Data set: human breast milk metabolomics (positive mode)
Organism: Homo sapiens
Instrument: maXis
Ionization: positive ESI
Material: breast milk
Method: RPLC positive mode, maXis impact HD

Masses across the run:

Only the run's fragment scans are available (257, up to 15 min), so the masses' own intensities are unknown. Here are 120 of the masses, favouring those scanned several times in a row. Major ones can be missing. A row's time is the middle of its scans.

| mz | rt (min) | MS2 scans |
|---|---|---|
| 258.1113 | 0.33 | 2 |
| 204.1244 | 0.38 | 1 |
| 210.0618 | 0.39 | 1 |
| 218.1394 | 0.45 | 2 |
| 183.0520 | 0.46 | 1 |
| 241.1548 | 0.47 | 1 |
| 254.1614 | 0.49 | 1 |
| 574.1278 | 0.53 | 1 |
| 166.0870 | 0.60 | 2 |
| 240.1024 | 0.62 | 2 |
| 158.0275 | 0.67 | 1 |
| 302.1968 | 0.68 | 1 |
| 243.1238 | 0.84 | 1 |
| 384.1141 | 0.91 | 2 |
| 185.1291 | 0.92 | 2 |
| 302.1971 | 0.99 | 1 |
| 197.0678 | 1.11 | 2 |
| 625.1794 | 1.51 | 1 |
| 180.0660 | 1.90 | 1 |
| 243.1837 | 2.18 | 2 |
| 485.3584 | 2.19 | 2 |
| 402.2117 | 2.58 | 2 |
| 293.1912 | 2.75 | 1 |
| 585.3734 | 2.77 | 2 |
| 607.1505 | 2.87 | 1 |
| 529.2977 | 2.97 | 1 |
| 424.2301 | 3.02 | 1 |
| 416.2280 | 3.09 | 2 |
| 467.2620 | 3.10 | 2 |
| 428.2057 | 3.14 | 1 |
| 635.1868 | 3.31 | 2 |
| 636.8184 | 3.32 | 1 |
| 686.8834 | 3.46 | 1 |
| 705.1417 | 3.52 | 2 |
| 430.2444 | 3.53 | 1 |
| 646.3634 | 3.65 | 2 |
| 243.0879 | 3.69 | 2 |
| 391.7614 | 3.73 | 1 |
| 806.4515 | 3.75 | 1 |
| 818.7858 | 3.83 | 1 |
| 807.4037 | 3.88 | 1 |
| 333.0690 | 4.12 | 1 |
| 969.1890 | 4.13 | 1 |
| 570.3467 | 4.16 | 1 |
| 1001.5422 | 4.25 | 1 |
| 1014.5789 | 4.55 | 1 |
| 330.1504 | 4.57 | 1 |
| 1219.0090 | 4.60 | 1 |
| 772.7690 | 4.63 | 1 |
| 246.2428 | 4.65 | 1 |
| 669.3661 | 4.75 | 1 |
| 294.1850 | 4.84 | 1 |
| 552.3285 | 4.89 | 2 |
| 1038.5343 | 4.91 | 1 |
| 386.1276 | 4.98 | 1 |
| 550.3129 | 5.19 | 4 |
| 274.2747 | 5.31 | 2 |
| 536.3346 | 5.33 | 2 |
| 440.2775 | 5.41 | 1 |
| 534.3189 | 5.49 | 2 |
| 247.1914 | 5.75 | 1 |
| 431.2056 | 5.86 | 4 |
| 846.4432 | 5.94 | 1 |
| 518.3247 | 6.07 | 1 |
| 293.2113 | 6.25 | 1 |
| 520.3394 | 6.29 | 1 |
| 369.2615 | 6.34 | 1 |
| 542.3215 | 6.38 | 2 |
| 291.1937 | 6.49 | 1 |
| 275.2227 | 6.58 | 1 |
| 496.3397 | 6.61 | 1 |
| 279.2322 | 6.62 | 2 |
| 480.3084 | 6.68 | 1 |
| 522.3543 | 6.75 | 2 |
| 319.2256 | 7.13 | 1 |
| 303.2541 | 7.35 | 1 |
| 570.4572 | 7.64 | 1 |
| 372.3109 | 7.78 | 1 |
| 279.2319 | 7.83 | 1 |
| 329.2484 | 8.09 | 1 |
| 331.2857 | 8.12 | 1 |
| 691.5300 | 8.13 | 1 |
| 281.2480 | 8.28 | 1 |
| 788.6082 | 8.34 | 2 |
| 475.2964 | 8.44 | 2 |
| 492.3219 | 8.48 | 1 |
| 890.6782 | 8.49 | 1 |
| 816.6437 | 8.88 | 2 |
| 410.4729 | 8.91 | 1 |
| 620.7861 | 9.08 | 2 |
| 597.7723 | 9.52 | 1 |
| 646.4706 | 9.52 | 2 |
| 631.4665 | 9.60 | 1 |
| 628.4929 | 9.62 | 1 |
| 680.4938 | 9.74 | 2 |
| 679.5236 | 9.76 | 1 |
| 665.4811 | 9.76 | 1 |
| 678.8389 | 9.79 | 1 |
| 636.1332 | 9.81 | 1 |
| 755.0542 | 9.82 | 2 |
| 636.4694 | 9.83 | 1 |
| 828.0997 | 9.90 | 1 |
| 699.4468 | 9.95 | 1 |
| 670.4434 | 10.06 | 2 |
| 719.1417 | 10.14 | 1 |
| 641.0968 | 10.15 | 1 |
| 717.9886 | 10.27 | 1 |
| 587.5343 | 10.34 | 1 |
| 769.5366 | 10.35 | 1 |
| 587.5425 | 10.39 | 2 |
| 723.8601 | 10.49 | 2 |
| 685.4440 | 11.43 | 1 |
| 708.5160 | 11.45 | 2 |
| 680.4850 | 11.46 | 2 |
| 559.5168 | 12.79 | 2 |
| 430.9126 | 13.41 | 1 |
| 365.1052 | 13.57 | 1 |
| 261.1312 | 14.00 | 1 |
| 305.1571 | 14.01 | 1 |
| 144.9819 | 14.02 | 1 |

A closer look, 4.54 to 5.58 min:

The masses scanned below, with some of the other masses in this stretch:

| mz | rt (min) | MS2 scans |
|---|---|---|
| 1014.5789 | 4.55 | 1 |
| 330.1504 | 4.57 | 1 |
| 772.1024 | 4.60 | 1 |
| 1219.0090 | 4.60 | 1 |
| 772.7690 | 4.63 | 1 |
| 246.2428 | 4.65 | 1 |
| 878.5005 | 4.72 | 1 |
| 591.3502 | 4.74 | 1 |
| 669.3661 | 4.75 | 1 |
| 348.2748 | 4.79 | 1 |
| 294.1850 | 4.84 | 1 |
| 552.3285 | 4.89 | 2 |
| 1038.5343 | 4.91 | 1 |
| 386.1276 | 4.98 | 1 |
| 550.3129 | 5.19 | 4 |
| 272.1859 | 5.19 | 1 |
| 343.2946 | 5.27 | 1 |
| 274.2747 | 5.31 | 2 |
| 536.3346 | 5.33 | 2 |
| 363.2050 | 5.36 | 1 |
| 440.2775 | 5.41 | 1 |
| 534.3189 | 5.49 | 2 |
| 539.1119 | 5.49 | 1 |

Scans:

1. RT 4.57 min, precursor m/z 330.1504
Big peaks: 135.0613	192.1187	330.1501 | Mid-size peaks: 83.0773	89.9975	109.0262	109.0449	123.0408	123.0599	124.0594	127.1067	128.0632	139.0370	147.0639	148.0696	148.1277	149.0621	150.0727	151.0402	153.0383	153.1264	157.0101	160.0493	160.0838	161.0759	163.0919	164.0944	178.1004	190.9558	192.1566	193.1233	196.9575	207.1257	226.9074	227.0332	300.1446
Tentatively Paroxetine, Fc1ccc(C2CCNCC2COc2ccc3c(c2)OCO3)cc1 (C19H20FNO3, [M+H]+). Estimated probability 0.58. Likely class: Piperidines.
Candidates for C19H20FNO3 [M+H]+, with the chance of each:
  Paroxetine, Fc1ccc(C2CCNCC2COc2ccc3c(c2)OCO3)cc1 (0.58)
  not listed (0.42)
Peak formulas, by exact mass:
  m/z 109.0449 C7H6F+
  m/z 123.0599 C8H8F+
  m/z 135.0613 C9H8F+
  m/z 149.0621 C6H10FO3+
  m/z 150.0727 C9H9FN+
  m/z 151.0402 C8H7O3+
  m/z 153.1264 C10H17O+
  m/z 161.0759 C11H10F+
  m/z 163.0919 C11H12F+
  m/z 192.1187 C12H15FN+
  m/z 330.1501 C19H21FNO3+ precursor

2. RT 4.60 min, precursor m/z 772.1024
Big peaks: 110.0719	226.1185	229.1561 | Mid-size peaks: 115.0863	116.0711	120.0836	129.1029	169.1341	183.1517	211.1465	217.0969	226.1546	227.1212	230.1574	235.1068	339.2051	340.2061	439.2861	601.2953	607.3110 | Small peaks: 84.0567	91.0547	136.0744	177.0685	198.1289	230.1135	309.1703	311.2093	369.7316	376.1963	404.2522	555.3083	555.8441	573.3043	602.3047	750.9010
By mass alone: 116.0711 C5H10NO2+, 115.0863 C5H11N2O+, 91.0547 C7H7+. No formula scored well. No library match.

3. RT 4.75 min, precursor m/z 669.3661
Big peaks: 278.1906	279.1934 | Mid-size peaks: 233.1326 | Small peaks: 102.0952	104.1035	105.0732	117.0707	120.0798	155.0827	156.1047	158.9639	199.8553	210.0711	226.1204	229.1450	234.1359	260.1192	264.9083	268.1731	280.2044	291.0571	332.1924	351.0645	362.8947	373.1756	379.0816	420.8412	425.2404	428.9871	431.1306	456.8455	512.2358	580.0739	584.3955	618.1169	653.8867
Best ion formula, uncertain: C42H50N2NaO4+. A better scan would help confirm this. Estimated probability 0.89.
Candidates for C21H25NO2 [2M+Na]+, with the chance of each:
  CN(C)CCCC1(OC=O)c2ccccc2CCc2ccccc21 (in silico) (0.12)
  not listed (0.88)
Peak formulas, by exact mass:
  m/z 117.0707 C9H9+
  m/z 226.1204 C13H17NNaO+
  m/z 229.1450 C12H21O4+
  m/z 373.1756 C23H26NaO3+

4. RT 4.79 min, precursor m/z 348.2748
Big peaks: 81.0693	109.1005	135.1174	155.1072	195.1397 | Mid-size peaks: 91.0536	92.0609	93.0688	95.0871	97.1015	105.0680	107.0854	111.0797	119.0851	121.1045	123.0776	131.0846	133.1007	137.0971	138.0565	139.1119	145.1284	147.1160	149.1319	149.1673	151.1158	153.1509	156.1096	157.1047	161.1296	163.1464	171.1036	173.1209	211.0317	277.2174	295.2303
Best ion formula, uncertain: C18H38NO5+. Estimated probability 0.84.
Peak formulas, by exact mass:
  m/z 81.0693 C6H9+
  m/z 91.0536 C7H7+
  m/z 93.0688 C7H9+
  m/z 95.0871 C7H11+
  m/z 97.1015 C7H13+
  m/z 107.0854 C8H11+
  m/z 109.1005 C8H13+
  m/z 111.0797 C7H11O+
  m/z 119.0851 C9H11+
  m/z 131.0846 C10H11+
  m/z 133.1007 C10H13+
  m/z 135.1174 C10H15+
  m/z 137.0971 C9H13O+
  m/z 139.1119 C9H15O+
  m/z 147.1160 C11H15+
  m/z 149.1319 C11H17+
  m/z 155.1072 C9H15O2+
  m/z 171.1036 C9H15O3+
  m/z 277.2174 C18H29O2+
  m/z 295.2303 C18H31O3+ loss of 2 H2O + NH3

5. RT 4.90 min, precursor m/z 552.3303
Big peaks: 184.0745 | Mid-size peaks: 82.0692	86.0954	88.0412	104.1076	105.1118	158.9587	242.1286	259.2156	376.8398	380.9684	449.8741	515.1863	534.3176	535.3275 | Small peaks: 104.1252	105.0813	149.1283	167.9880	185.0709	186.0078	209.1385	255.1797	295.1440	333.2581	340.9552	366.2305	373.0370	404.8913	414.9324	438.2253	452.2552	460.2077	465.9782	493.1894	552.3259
Best ion formula, uncertain: C26H51NO9P+. Estimated probability 0.52.
Peak formulas, by exact mass:
  m/z 86.0954 C5H12N+
  m/z 88.0412 C3H6NO2+
  m/z 104.1076 C5H14NO+
  m/z 209.1385 C9H21O5+
  m/z 295.1440 C16H24O3P+
  m/z 333.2581 C18H38O3P+
  m/z 438.2253 C19H37NO8P+
  m/z 452.2552 C24H39NO5P+
  m/z 534.3176 C26H49NO8P+ loss of H2O
  m/z 552.3259 C26H51NO9P+ precursor

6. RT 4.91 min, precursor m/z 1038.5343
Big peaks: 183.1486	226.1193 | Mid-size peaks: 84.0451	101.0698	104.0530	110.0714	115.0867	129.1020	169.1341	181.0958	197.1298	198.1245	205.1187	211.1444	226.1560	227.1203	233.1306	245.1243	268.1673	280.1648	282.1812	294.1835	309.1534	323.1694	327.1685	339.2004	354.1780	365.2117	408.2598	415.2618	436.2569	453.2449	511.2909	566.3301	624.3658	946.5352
By mass alone: 115.0867 C5H11N2O+, 101.0698 C4H9N2O+, 84.0451 C4H6NO+. No formula scored well. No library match.

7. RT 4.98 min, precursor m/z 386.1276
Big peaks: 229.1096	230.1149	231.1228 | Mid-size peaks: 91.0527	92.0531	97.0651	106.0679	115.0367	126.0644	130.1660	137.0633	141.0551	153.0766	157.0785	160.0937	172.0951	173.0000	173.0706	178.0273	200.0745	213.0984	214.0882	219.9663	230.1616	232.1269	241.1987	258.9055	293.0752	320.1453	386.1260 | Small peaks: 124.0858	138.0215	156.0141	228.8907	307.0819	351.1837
Best ion formula, uncertain: C18H20N5O3S+. Estimated probability 0.56.
Candidates for C18H19N5O3S [M+H]+, with the chance of each:
  COc1ccc(C)c(Nc2nccnc2NS(=O)(=O)c2cccc(N)c2)c1 (0.10)
  not listed (0.90)
Peak formulas, by exact mass:
  m/z 92.0531 C3H10NS+
  m/z 97.0651 C6H9O+
  m/z 106.0679 C4H12NS+
  m/z 124.0858 C6H10N3+
  m/z 137.0633 C5H13O2S+
  m/z 138.0215 C3H8NO3S+
  m/z 141.0551 C7H9O3+
  m/z 153.0766 C6H9N4O+
  m/z 157.0785 C7H13N2S+
  m/z 173.0706 C10H9N2O+
  m/z 178.0273 C4H8N3O3S+
  m/z 200.0745 C9H14NO2S+
  m/z 213.0984 C8H13N4O3+
  m/z 229.1096 C12H13N4O+
  m/z 293.0752 C17H13N2OS+ loss of CH7N3O2
  m/z 307.0819 C16H11N4O3+
  m/z 386.1260 C18H20N5O3S+ precursor

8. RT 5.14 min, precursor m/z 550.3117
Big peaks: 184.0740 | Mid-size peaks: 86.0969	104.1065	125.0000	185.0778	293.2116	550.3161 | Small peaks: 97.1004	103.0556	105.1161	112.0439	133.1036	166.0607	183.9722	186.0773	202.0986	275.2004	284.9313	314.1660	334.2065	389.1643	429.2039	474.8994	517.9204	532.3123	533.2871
Likely formula C26H48NO9P ([M+H]+, ion C26H49NO9P+). Estimated probability 0.81. Likely class: Glycerophospholipids.
Peak formulas, by exact mass:
  m/z 86.0969 C5H12N+
  m/z 103.0556 C8H7+
  m/z 104.1065 C5H14NO+
  m/z 125.0000 C2H6O4P+
  m/z 184.0740 C5H15NO4P+
  m/z 293.2116 C18H29O3+
  m/z 533.2871 C26H46O9P+ loss of NH3
  m/z 550.3161 C26H49NO9P+ precursor

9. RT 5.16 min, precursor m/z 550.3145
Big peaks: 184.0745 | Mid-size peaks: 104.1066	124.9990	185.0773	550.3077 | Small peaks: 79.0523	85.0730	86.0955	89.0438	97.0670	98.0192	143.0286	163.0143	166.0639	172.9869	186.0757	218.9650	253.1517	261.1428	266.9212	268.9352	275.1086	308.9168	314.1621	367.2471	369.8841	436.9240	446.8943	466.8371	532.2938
Best ion formula, uncertain: C26H49NO9P+. A better scan would help confirm this. Estimated probability 0.83.
Peak formulas, by exact mass:
  m/z 86.0955 C5H12N+
  m/z 104.1066 C5H14NO+
  m/z 124.9990 C2H6O4P+
  m/z 367.2471 C21H35O5+

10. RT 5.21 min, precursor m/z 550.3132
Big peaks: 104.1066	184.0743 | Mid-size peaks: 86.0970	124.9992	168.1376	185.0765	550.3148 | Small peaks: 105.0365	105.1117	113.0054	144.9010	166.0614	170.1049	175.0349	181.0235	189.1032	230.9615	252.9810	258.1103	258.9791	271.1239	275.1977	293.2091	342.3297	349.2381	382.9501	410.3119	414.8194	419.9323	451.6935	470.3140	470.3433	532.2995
Best ion formula, uncertain: C26H49NO9P+. A better scan would help confirm this. Estimated probability 0.82.
Peak formulas, by exact mass:
  m/z 86.0970 C5H12N+
  m/z 104.1066 C5H14NO+
  m/z 124.9992 C2H6O4P+
  m/z 168.1376 C10H18NO+
  m/z 258.1103 C8H21NO6P+
  m/z 293.2091 C18H29O3+
  m/z 550.3148 C26H49NO9P+ precursor

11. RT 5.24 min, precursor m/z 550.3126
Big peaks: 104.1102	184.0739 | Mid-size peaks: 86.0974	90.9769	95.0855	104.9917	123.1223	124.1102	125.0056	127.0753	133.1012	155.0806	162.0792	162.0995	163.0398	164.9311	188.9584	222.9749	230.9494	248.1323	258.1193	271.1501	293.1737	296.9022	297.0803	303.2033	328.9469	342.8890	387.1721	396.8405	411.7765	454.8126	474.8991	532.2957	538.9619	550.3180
Best ion formula, uncertain: C26H49NO9P+. A better scan would help confirm this.

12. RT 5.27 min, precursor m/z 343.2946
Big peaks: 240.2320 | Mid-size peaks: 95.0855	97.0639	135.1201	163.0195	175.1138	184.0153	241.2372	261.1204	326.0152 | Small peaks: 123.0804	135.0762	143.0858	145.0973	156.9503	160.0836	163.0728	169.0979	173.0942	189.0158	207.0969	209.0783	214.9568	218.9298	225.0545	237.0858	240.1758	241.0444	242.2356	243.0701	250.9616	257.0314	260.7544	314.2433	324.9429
Best ion formula, uncertain: C19H39N2O3+. Estimated probability 0.89.
Peak formulas, by exact mass:
  m/z 95.0855 C7H11+
  m/z 97.0639 C6H9O+
  m/z 123.0804 C8H11O+
  m/z 135.0762 C4H11N2O3+
  m/z 143.0858 C11H11+
  m/z 145.0973 C6H13N2O2+
  m/z 169.0979 C8H13N2O2+
  m/z 173.0942 C7H13N2O3+
  m/z 175.1138 C12H15O+
  m/z 240.2320 C15H30NO+

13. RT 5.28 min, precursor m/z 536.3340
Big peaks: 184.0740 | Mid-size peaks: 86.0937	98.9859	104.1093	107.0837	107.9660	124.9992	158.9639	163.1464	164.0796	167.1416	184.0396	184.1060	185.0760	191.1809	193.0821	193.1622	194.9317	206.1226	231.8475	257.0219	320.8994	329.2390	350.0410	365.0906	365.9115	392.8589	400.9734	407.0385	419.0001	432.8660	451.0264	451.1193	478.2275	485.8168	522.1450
Best ion formula, uncertain: C26H51NO8P+. Some main peaks are unassigned, so the spectrum may be mixed.

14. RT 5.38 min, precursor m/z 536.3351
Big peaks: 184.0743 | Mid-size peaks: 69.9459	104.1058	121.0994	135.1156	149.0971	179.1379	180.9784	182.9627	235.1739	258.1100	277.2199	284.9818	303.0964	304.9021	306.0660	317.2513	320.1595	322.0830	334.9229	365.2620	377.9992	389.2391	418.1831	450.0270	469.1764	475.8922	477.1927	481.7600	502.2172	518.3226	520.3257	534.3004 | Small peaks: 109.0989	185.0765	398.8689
Best ion formula, uncertain: C26H51NO8P+. Estimated probability 0.59.
Peak formulas, by exact mass:
  m/z 104.1058 C5H14NO+
  m/z 135.1156 C10H15+
  m/z 149.0971 C10H13O+
  m/z 258.1100 C8H21NO6P+
  m/z 518.3226 C26H49NO7P+ loss of H2O

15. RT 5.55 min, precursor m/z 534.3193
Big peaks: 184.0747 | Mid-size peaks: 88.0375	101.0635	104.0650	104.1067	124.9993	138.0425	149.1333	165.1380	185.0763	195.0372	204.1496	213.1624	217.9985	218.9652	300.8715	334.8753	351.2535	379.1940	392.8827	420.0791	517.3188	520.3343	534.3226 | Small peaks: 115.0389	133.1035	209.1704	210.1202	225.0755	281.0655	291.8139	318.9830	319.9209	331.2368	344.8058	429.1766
Probably PC 18:2, C26H48NO8P, as [M+H]+. Estimated probability 0.74.
Peak formulas, by exact mass:
  m/z 104.1067 C5H14NO+
  m/z 115.0389 C5H7O3+
  m/z 124.9993 C2H6O4P+
  m/z 149.1333 C11H17+
  m/z 213.1624 C16H21+
  m/z 225.0755 C11H13O5+
  m/z 351.2535 C21H35O4+
  m/z 534.3226 C26H49NO8P+ precursor

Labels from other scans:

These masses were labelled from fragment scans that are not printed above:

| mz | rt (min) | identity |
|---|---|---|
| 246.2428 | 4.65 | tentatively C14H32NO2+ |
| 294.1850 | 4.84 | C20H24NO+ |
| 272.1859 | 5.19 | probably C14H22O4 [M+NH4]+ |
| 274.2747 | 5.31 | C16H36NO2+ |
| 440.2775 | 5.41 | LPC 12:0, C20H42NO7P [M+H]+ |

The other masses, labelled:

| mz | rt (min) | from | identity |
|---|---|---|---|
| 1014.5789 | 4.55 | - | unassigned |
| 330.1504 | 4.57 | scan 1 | tentatively Paroxetine, C19H20FNO3 [M+H]+ |
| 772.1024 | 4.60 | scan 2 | unassigned |
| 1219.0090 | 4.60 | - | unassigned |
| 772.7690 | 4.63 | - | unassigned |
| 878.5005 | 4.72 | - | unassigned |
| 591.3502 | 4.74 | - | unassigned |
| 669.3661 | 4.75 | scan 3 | tentatively C42H50N2NaO4+ |
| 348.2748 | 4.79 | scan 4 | tentatively C18H38NO5+ |
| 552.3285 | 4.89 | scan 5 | tentatively C26H51NO9P+ |
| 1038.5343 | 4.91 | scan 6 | unassigned |
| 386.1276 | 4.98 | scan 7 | tentatively C18H20N5O3S+ |
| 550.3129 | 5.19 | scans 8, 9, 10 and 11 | probably C26H48NO9P [M+H]+ |
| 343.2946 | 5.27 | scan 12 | tentatively C19H39N2O3+ |
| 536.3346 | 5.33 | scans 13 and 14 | tentatively C26H51NO8P+ (the spectrum may be mixed) |
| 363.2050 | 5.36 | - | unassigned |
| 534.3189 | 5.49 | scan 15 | likely PC 18:2, C26H48NO8P [M+H]+ |
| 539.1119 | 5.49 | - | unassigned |